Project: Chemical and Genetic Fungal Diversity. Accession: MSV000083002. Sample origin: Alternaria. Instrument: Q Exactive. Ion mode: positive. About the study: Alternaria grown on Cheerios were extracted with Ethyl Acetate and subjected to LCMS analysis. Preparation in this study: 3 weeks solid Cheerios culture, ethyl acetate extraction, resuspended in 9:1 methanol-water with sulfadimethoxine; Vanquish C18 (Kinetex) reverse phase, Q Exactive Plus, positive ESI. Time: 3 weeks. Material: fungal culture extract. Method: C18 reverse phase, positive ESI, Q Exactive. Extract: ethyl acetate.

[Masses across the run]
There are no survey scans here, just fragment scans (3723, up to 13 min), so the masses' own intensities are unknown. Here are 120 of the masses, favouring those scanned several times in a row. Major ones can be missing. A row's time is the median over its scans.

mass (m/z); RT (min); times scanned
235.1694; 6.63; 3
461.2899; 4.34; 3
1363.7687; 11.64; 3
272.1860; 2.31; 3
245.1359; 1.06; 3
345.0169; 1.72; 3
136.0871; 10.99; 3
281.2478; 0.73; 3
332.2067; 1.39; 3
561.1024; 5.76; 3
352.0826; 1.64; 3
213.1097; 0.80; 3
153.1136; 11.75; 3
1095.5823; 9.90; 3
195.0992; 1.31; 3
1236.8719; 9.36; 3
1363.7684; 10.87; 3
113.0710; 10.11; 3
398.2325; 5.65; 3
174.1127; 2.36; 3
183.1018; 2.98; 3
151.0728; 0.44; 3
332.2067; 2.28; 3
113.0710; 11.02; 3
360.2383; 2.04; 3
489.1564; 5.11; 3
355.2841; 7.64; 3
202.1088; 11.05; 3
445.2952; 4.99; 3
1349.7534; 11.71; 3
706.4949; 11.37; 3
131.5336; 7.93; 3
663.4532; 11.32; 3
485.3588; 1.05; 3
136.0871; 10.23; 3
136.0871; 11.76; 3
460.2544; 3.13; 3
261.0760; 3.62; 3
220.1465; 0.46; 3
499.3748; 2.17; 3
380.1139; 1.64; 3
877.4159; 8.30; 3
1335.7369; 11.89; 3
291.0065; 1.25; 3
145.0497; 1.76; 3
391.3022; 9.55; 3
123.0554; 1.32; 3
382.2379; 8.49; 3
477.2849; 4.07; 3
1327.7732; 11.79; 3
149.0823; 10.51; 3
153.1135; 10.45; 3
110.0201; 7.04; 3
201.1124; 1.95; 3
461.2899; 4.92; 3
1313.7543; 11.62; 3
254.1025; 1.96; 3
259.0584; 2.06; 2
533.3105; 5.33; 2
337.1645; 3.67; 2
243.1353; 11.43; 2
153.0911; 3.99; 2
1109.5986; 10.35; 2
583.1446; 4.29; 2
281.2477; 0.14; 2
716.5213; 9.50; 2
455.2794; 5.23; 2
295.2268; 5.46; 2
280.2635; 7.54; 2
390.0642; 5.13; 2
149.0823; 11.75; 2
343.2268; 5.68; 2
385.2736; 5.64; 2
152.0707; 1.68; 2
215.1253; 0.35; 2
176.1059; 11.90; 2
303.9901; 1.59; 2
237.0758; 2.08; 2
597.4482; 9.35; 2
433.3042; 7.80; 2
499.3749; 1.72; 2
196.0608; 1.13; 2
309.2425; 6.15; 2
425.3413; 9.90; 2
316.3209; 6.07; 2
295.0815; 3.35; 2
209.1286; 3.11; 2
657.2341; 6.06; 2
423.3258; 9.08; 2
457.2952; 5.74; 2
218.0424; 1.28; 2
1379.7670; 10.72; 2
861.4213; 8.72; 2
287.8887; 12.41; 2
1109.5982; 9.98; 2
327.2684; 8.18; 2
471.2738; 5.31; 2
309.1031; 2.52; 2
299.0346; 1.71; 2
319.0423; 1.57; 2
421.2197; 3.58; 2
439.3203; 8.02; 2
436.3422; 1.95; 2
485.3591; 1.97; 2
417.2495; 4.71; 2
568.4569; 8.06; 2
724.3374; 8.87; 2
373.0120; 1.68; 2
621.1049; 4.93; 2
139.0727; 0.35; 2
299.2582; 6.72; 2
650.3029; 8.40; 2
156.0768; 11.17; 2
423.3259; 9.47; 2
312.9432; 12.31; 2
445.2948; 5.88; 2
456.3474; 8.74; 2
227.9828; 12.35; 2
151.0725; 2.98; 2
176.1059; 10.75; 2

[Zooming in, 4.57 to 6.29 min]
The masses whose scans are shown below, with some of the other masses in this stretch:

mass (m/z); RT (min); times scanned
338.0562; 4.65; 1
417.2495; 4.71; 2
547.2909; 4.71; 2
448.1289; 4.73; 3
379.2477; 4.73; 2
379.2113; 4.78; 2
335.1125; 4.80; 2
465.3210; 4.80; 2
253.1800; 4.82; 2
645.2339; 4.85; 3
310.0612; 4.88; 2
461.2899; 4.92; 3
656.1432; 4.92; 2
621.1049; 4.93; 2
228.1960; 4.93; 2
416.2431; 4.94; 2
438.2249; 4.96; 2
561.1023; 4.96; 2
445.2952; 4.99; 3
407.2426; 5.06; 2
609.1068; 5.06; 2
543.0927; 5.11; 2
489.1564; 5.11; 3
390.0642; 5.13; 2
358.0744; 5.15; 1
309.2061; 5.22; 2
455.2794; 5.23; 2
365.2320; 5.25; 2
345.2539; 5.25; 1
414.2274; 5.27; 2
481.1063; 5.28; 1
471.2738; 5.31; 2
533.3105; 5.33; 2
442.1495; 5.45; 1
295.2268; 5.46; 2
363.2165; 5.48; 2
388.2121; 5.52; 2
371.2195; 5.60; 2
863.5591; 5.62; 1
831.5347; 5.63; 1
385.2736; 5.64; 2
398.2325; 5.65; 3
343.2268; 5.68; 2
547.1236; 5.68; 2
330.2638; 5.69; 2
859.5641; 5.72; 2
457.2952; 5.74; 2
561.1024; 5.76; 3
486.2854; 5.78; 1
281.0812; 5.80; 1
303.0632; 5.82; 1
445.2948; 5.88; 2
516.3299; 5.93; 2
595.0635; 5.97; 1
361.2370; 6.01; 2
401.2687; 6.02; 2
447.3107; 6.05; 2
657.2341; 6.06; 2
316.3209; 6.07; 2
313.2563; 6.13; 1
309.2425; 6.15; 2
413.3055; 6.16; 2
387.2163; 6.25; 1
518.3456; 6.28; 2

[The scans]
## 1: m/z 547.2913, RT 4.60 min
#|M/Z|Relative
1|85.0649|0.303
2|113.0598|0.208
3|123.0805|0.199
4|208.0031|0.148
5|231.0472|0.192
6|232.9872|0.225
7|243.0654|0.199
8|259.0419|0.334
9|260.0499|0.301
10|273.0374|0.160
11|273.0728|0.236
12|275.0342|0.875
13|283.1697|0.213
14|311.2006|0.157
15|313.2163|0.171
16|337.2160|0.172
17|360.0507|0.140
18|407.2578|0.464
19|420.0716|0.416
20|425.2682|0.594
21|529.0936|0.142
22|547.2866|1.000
Small ions: 123.0805 C8H11O+, 113.0598 C6H9O2+, 85.0649 C5H9O+. No confident formula. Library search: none.

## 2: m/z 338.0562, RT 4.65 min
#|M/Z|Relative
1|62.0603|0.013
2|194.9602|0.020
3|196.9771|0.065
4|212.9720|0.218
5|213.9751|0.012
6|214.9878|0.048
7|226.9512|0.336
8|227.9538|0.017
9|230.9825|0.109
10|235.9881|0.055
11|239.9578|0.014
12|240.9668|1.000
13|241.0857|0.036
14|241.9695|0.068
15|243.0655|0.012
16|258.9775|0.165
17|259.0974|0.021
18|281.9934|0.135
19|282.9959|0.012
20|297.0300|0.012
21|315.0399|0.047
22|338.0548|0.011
Reads as inorganic or metal-containing ion.

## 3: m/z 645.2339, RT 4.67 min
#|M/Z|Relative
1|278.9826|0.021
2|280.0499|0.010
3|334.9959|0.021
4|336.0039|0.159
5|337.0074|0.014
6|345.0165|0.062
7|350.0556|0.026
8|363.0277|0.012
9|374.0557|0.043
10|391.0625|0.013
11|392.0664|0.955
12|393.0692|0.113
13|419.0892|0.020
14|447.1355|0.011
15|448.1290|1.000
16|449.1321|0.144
Tentative composition C33H39O13+. What was isolated is the M+2 isotope of that ion.

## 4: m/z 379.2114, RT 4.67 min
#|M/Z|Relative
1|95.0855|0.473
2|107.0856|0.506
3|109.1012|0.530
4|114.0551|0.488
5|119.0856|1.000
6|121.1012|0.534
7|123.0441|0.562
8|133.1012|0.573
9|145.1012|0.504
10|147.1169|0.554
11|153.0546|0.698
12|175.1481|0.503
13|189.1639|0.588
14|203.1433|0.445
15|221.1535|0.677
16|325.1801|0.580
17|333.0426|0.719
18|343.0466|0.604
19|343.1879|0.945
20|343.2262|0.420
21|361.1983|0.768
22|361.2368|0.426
Tentative composition C21H31O6+.
Peaks:
325.1801 = C21H25O3+
221.1535 = C14H21O2+
203.1433 = C14H19O+
189.1639 = C14H21+
175.1481 = C13H19+
153.0546 = C8H9O3+
147.1169 = C11H15+
145.1012 = C11H13+
133.1012 = C10H13+
123.0441 = C7H7O2+
121.1012 = C9H13+
119.0856 = C9H11+
109.1012 = C8H13+
107.0856 = C8H11+
95.0855 = C7H11+

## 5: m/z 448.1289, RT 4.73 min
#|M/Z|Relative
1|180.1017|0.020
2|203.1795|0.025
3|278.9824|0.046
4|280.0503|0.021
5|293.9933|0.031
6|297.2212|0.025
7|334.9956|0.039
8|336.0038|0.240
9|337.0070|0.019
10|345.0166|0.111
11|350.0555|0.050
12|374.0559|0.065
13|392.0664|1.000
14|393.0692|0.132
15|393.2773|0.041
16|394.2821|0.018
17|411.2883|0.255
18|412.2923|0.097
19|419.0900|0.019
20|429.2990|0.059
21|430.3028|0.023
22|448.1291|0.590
Reads as metal adduct ion.

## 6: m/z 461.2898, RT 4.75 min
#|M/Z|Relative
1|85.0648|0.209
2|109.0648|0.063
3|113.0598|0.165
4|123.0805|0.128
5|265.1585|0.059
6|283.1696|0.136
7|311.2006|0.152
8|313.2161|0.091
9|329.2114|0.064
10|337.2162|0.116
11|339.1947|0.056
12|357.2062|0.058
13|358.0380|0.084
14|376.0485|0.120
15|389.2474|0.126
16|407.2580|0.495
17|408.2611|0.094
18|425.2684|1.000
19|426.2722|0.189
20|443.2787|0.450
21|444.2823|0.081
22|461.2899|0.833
Likely formula C27H40O6 ([M+H]+, ion C27H41O6+).
Peaks:
461.2899 = C27H41O6+ precursor
443.2787 = C27H39O5+
425.2684 = C27H37O4+
407.2580 = C27H35O3+
389.2474 = C27H33O2+
357.2062 = C22H29O4+
329.2114 = C21H29O3+
313.2161 = C21H29O2+
311.2006 = C21H27O2+
283.1696 = C19H23O2+
123.0805 = C8H11O+
113.0598 = C6H9O2+
109.0648 = C7H9O+
85.0648 = C5H9O+

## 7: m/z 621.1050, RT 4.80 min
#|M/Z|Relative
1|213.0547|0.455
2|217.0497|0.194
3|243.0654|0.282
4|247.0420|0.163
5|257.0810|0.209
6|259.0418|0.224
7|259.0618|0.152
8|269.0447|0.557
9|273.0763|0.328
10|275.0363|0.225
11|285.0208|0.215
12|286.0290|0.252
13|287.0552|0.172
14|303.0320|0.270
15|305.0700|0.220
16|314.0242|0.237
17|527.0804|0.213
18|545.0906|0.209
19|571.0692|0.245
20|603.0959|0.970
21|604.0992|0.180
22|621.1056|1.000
Mass differences fit H2O to 603.0959. Ranked ion formulas (unconfirmed): C23H29N2O14S2+ 0.70. The first would be C23H28N2O14S2 as [M+H]+. Under C23H29N2O14S2+: peaks explained: 603.0959 C23H27N2O13S2+, 571.0692 C22H23N2O12S2+, 545.0906 C21H25N2O11S2+, 527.0804 C21H23N2O10S2+, 259.0618 C15H15S2+. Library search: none.

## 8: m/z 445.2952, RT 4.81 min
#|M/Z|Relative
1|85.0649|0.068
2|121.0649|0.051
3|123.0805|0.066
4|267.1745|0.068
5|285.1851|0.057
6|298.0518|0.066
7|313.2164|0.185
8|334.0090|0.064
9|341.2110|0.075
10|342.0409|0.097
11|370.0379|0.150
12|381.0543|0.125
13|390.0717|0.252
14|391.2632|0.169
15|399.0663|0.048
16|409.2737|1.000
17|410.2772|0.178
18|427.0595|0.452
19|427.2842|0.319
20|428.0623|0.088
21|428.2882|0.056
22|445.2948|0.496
Likely formula C27H40O5 ([M+H]+, ion C27H41O5+).
Peaks:
445.2948 = C27H41O5+ precursor
427.2842 = C27H39O4+
409.2737 = C27H37O3+
391.2632 = C27H35O2+
341.2110 = C22H29O3+
313.2164 = C21H29O2+
285.1851 = C19H25O2+
267.1745 = C19H23O+
123.0805 = C8H11O+
121.0649 = C8H9O+
85.0649 = C5H9O+

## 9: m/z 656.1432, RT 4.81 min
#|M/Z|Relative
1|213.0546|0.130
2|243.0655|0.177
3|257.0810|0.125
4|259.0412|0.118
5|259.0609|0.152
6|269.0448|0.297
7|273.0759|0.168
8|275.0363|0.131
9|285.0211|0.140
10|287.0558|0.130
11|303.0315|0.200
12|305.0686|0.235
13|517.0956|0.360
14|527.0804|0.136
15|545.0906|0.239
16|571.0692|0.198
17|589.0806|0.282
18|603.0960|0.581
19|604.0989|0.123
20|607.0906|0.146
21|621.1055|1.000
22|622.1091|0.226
Tentative composition C31H30NO13S+.
Peaks:
621.1055 = C31H25O12S+
607.0906 = C30H23O12S+
603.0960 = C31H23O11S+
589.0806 = C30H21O11S+
571.0692 = C30H19O10S+
545.0906 = C29H21O9S+
517.0956 = C28H21O8S+
305.0686 = C12H17O7S+
287.0558 = C15H11O6+
285.0211 = C15H9O4S+
273.0759 = C15H13O5+
269.0448 = C15H9O5+
259.0609 = C14H11O5+
257.0810 = C15H13O4+
243.0655 = C14H11O4+
213.0546 = C13H9O3+

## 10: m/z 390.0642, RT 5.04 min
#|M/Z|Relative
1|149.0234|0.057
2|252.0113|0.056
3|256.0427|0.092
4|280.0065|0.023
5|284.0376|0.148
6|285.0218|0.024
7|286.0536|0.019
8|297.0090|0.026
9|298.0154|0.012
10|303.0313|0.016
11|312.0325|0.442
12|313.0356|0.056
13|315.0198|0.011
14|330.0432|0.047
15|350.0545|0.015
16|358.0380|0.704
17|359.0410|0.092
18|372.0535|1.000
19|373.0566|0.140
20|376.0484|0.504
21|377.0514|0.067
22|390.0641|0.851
Likely formula C18H15NO7S ([M+H]+, ion C18H16NO7S+).
Peaks:
390.0641 = C18H16NO7S+ precursor
376.0484 = C17H14NO7S+
372.0535 = C18H14NO6S+
358.0380 = C17H12NO6S+
330.0432 = C16H12NO5S+
312.0325 = C16H10NO4S+
284.0376 = C15H10NO3S+
256.0427 = C14H10NO2S+
149.0234 = C8H5O3+

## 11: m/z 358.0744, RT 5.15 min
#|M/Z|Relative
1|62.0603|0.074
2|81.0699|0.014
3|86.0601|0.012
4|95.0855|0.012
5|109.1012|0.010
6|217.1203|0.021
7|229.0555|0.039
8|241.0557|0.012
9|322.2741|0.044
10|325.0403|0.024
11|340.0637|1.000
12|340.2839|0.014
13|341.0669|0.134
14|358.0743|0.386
Best formula C18H15NO5S as [M+H]+; not identified further.
Peaks:
358.0743 = C18H16NO5S+ precursor
340.0637 = C18H14NO4S+
62.0603 = C2H8NO+

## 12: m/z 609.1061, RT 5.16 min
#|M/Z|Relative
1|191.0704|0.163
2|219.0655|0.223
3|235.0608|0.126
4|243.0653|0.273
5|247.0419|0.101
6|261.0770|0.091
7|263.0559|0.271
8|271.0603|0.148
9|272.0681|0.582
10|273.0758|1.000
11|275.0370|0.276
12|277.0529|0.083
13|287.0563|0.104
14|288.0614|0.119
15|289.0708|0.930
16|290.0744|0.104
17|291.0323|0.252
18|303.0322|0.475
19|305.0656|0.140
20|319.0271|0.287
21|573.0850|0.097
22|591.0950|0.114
Likely formula C30H24O12S ([M+H]+, ion C30H25O12S+).
Peaks:
591.0950 = C30H23O11S+
573.0850 = C30H21O10S+
319.0271 = C15H11O6S+
305.0656 = C15H13O7+
303.0322 = C15H11O5S+
291.0323 = C14H11O5S+
289.0708 = C15H13O6+
288.0614 = C19H12OS+•
277.0529 = C14H13O4S+
275.0370 = C14H11O4S+
273.0758 = C15H13O5+
272.0681 = C15H12O5+•
271.0603 = C15H11O5+
263.0559 = C13H11O6+
247.0419 = C13H11O3S+
243.0653 = C14H11O4+
235.0608 = C12H11O5+
219.0655 = C12H11O4+
191.0704 = C11H11O3+

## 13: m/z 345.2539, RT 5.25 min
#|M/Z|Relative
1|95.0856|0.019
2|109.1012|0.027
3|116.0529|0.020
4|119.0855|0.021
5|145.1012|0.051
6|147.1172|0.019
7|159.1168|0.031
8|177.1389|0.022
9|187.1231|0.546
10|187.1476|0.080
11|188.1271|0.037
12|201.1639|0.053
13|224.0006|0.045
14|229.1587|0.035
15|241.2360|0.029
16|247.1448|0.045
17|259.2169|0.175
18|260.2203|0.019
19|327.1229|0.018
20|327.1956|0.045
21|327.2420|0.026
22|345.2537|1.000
Tentative composition C21H33N2O2+.
Peaks:
345.2537 = C21H33N2O2+ precursor
259.2169 = C17H27N2+
247.1448 = C14H19N2O2+
229.1587 = C16H21O+
201.1639 = C15H21+
187.1476 = C14H19+
187.1231 = C12H15N2+
177.1389 = C11H17N2+
159.1168 = C12H15+
145.1012 = C11H13+
109.1012 = C8H13+

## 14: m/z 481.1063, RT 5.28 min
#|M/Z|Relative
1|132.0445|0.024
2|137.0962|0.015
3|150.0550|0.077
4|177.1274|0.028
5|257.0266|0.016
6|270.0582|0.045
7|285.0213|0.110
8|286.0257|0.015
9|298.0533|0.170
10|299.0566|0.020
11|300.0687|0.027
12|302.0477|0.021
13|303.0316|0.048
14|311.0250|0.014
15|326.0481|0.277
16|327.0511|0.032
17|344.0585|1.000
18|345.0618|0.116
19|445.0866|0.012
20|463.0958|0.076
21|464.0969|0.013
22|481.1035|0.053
Ranked ion formulas (unconfirmed): C18H22N2NaO12+ 0.18. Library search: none.

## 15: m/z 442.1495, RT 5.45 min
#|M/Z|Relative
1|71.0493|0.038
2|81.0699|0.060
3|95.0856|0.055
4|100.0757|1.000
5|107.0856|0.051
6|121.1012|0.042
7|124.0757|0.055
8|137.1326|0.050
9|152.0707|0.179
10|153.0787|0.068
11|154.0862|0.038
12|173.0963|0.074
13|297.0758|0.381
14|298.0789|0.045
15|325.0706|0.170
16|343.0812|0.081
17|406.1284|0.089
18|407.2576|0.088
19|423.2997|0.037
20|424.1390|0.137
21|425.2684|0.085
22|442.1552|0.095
Tentative composition C23H24NO8+.
Peaks:
424.1390 = C23H22NO7+
406.1284 = C23H20NO6+
343.0812 = C18H15O7+
325.0706 = C18H13O6+
297.0758 = C17H13O5+
173.0963 = C12H13O+
152.0707 = C8H10NO2+
137.1326 = C10H17+
124.0757 = C7H10NO+
121.1012 = C9H13+
107.0856 = C8H11+
100.0757 = C5H10NO+
95.0856 = C7H11+
81.0699 = C6H9+

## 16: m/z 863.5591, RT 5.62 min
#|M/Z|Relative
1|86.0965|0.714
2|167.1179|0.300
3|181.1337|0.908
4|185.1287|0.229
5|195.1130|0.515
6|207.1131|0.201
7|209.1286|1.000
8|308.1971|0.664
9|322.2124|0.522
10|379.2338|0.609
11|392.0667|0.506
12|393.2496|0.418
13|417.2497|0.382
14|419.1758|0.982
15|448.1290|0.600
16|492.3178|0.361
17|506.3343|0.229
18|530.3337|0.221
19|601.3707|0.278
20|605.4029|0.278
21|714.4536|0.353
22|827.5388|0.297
Mass differences fit 2 H2O to 827.5388. Small ions: 167.1179 C9H15N2O+, 86.0965 C5H12N+. No confident formula. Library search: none.

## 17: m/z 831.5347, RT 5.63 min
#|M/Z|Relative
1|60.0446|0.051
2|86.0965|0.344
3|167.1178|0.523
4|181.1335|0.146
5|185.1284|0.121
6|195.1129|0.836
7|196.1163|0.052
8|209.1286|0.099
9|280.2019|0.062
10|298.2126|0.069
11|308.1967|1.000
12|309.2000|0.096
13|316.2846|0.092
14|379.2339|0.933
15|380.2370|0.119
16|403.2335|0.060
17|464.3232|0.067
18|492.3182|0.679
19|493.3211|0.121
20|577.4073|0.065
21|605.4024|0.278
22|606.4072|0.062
Small ions: 167.1178 C9H15N2O+, 86.0965 C5H12N+, 60.0446 C2H6NO+. No confident formula. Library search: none.

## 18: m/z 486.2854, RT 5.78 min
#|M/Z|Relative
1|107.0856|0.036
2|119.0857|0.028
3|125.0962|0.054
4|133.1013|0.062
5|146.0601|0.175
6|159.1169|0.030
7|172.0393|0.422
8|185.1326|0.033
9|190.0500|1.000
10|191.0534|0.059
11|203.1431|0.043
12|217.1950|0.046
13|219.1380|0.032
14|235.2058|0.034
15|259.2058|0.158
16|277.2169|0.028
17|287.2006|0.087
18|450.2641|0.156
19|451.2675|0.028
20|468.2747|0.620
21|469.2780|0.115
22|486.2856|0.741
Tentative composition C28H40NO6+.
Peaks:
486.2856 = C28H40NO6+ precursor
468.2747 = C28H38NO5+
450.2641 = C28H36NO4+
287.2006 = C19H27O2+
259.2058 = C18H27O+
217.1950 = C16H25+
203.1431 = C14H19O+
190.0500 = C10H8NO3+
172.0393 = C10H6NO2+
146.0601 = C9H8NO+
133.1013 = C10H13+
125.0962 = C8H13O+

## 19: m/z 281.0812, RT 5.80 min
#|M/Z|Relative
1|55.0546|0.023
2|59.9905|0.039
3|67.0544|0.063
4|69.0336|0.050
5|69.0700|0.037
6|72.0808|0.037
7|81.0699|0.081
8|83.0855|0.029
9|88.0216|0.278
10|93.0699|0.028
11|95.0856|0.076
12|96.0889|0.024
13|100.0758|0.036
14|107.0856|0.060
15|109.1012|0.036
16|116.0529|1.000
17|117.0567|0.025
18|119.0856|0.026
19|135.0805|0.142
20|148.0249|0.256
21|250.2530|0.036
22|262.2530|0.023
Likely formula C10H20N2OS3 ([M+H]+, ion C10H21N2OS3+).
Ranked candidates for C10H20N2OS3 [M+H]+:
47% S-(diethylcarbamothioylsulfanyl) N,N-diethylcarbamothioate, CCN(CC)C(=O)SSC(=S)N(CC)CC
53% something else
Peaks:
148.0249 = C5H10NS2+
135.0805 = C9H11O+
116.0529 = C5H10NS+
107.0856 = C8H11+
95.0856 = C7H11+
88.0216 = C3H6NS+
81.0699 = C6H9+
69.0336 = C4H5O+
67.0544 = C5H7+

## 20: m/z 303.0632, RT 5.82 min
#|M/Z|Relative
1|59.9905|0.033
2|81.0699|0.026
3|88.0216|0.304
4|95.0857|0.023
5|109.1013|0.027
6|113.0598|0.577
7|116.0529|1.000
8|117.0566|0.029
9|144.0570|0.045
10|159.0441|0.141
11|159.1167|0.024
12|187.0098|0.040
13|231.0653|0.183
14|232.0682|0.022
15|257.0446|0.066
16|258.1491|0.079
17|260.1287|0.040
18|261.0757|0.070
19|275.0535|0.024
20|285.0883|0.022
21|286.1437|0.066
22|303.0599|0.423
Comes out with scan 19, and the two masses fit one molecule, C10H20N2OS3, as [M+H]+ there and [M+Na]+ here. The ion is then C10H20N2NaOS3+.
Peaks:
303.0599 = C10H20N2NaOS3+ precursor
116.0529 = C5H10NS+
88.0216 = C3H6NS+

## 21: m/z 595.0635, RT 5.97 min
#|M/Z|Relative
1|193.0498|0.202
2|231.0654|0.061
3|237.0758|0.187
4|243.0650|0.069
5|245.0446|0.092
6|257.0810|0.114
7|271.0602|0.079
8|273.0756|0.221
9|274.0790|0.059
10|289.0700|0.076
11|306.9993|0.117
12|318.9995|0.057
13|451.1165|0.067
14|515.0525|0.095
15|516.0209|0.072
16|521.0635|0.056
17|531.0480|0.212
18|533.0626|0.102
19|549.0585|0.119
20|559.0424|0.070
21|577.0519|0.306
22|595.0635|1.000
Likely formula C29H19ClO12 ([M+H]+, ion C29H20ClO12+).
Peaks:
595.0635 = C29H20ClO12+ precursor
577.0519 = C29H18ClO11+
559.0424 = C29H16ClO10+
549.0585 = C28H18ClO10+
533.0626 = C28H18ClO9+
531.0480 = C28H16ClO9+
521.0635 = C27H18ClO9+
515.0525 = C28H16ClO8+
318.9995 = C15H8ClO6+
289.0700 = C15H13O6+
273.0756 = C15H13O5+
271.0602 = C15H11O5+
257.0810 = C15H13O4+
245.0446 = C13H9O5+
243.0650 = C14H11O4+
231.0654 = C13H11O4+
193.0498 = C10H9O4+

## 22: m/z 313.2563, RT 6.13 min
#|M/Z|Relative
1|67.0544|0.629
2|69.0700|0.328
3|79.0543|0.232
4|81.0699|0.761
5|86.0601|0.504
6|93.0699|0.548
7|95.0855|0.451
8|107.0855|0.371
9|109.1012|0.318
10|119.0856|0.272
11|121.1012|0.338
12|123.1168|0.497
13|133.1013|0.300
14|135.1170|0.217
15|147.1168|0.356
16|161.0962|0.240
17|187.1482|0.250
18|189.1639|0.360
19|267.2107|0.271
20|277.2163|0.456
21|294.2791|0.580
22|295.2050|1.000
Small ions: 123.1168 C9H15+, 109.1012 C8H13+, 107.0855 C8H11+, 95.0855 C7H11+, 93.0699 C7H9+, 86.0601 C4H8NO+, 81.0699 C6H9+, 79.0543 C6H7+, 69.0700 C5H9+, 67.0544 C5H7+. No confident formula. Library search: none.

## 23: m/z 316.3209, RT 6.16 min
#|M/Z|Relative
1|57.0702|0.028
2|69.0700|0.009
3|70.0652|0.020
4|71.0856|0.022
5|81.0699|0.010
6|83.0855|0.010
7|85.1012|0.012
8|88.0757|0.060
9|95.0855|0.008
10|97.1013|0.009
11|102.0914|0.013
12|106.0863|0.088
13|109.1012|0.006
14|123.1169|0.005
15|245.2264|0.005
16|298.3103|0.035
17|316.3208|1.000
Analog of 2,2'-(Tetradecylimino)diethanol (CCCCCCCCCCCCCCN(CCO)CCO); mass difference +14.0157, +CH2. 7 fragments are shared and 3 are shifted. So [M+H]+ of C19H41NO2. The link is tentative.
Peaks:
316.3208 = C19H42NO2+ precursor
298.3103 = C19H40NO+
106.0863 = C4H12NO2+
102.0914 = C5H12NO+
88.0757 = C4H10NO+
85.1012 = C6H13+
83.0855 = C6H11+
71.0856 = C5H11+
70.0652 = C4H8N+
69.0700 = C5H9+
57.0702 = C4H9+

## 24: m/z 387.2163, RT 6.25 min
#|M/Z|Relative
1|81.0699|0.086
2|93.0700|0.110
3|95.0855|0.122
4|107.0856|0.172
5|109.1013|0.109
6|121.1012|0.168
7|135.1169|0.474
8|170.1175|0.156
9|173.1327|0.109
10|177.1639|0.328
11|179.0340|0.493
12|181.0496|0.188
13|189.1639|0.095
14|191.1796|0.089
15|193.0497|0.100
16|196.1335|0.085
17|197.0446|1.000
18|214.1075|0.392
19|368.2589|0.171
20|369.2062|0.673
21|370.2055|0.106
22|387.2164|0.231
The ion is C23H31O5+.
Peaks:
387.2164 = C23H31O5+ precursor
369.2062 = C23H29O4+
197.0446 = C9H9O5+
193.0497 = C10H9O4+
191.1796 = C14H23+
189.1639 = C14H21+
181.0496 = C9H9O4+
179.0340 = C9H7O4+
177.1639 = C13H21+
173.1327 = C13H17+
135.1169 = C10H15+
121.1012 = C9H13+
109.1013 = C8H13+
107.0856 = C8H11+
95.0855 = C7H11+
93.0700 = C7H9+
81.0699 = C6H9+

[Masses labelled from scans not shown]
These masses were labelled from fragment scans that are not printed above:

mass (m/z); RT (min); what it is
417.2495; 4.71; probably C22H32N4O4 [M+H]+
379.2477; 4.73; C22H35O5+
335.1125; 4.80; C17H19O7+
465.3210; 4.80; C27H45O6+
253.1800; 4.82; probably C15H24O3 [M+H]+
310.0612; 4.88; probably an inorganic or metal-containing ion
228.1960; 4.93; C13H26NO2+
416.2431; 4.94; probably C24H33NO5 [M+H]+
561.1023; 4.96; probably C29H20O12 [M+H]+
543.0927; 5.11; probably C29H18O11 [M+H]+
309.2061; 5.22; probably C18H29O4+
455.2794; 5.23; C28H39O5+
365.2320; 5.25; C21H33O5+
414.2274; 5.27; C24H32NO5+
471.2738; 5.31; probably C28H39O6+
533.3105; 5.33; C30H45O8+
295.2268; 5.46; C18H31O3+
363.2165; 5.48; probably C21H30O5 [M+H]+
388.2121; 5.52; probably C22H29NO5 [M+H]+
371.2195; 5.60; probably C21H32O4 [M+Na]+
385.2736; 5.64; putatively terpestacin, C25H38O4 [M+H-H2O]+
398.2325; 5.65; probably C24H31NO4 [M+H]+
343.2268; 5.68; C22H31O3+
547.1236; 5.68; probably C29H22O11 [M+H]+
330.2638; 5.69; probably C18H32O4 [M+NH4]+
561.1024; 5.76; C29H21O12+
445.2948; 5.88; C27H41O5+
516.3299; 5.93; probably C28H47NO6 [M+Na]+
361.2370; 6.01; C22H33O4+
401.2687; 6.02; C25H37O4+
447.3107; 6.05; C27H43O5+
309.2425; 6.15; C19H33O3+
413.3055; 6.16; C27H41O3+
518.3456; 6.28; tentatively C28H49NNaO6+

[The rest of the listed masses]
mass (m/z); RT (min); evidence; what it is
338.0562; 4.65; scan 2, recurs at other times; probably an inorganic or metal-containing ion (perhaps background, or a peak's tail)
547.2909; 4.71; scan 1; unassigned
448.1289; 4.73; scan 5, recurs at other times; probably a metal adduct ion (perhaps background, or a peak's tail)
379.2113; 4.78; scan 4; tentatively C21H31O6+
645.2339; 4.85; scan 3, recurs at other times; perhaps an isotope peak of C33H39O13+ (perhaps background, or a peak's tail)
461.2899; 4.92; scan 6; probably C27H40O6 [M+H]+
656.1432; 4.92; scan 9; tentatively C31H30NO13S+
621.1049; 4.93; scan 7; unassigned
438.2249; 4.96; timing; probably [M+Na]+ of the molecule that gives 416.2431 (C24H33NO5)
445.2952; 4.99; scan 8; probably C27H40O5 [M+H]+
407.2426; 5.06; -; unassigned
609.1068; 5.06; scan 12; probably C30H24O12S [M+H]+
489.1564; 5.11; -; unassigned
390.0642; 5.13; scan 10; probably C18H15NO7S [M+H]+
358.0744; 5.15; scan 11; probably C18H15NO5S [M+H]+
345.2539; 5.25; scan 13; tentatively C21H33N2O2+
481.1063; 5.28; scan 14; unassigned
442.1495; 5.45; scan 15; tentatively C23H24NO8+
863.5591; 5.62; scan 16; unassigned
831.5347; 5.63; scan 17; unassigned
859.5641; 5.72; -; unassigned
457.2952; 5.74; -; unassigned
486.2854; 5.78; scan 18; tentatively C28H40NO6+
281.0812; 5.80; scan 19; probably C10H20N2OS3 [M+H]+
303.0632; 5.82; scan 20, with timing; probably [M+Na]+ of the molecule that gives 281.0812 (C10H20N2OS3)
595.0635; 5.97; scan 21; probably C29H19ClO12 [M+H]+
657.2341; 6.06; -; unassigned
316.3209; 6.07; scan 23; probably C19H41NO2 [M+H]+
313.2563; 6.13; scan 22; unassigned
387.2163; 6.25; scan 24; C23H31O5+

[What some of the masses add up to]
- At 4.94 min, 2 masses probably come from one molecule, C24H33NO5: 416.2431 [M+H]+ and 438.2249 [M+Na]+.
- At 5.80 min, 2 masses probably come from one molecule, C10H20N2OS3: 281.0812 [M+H]+ and 303.0632 [M+Na]+.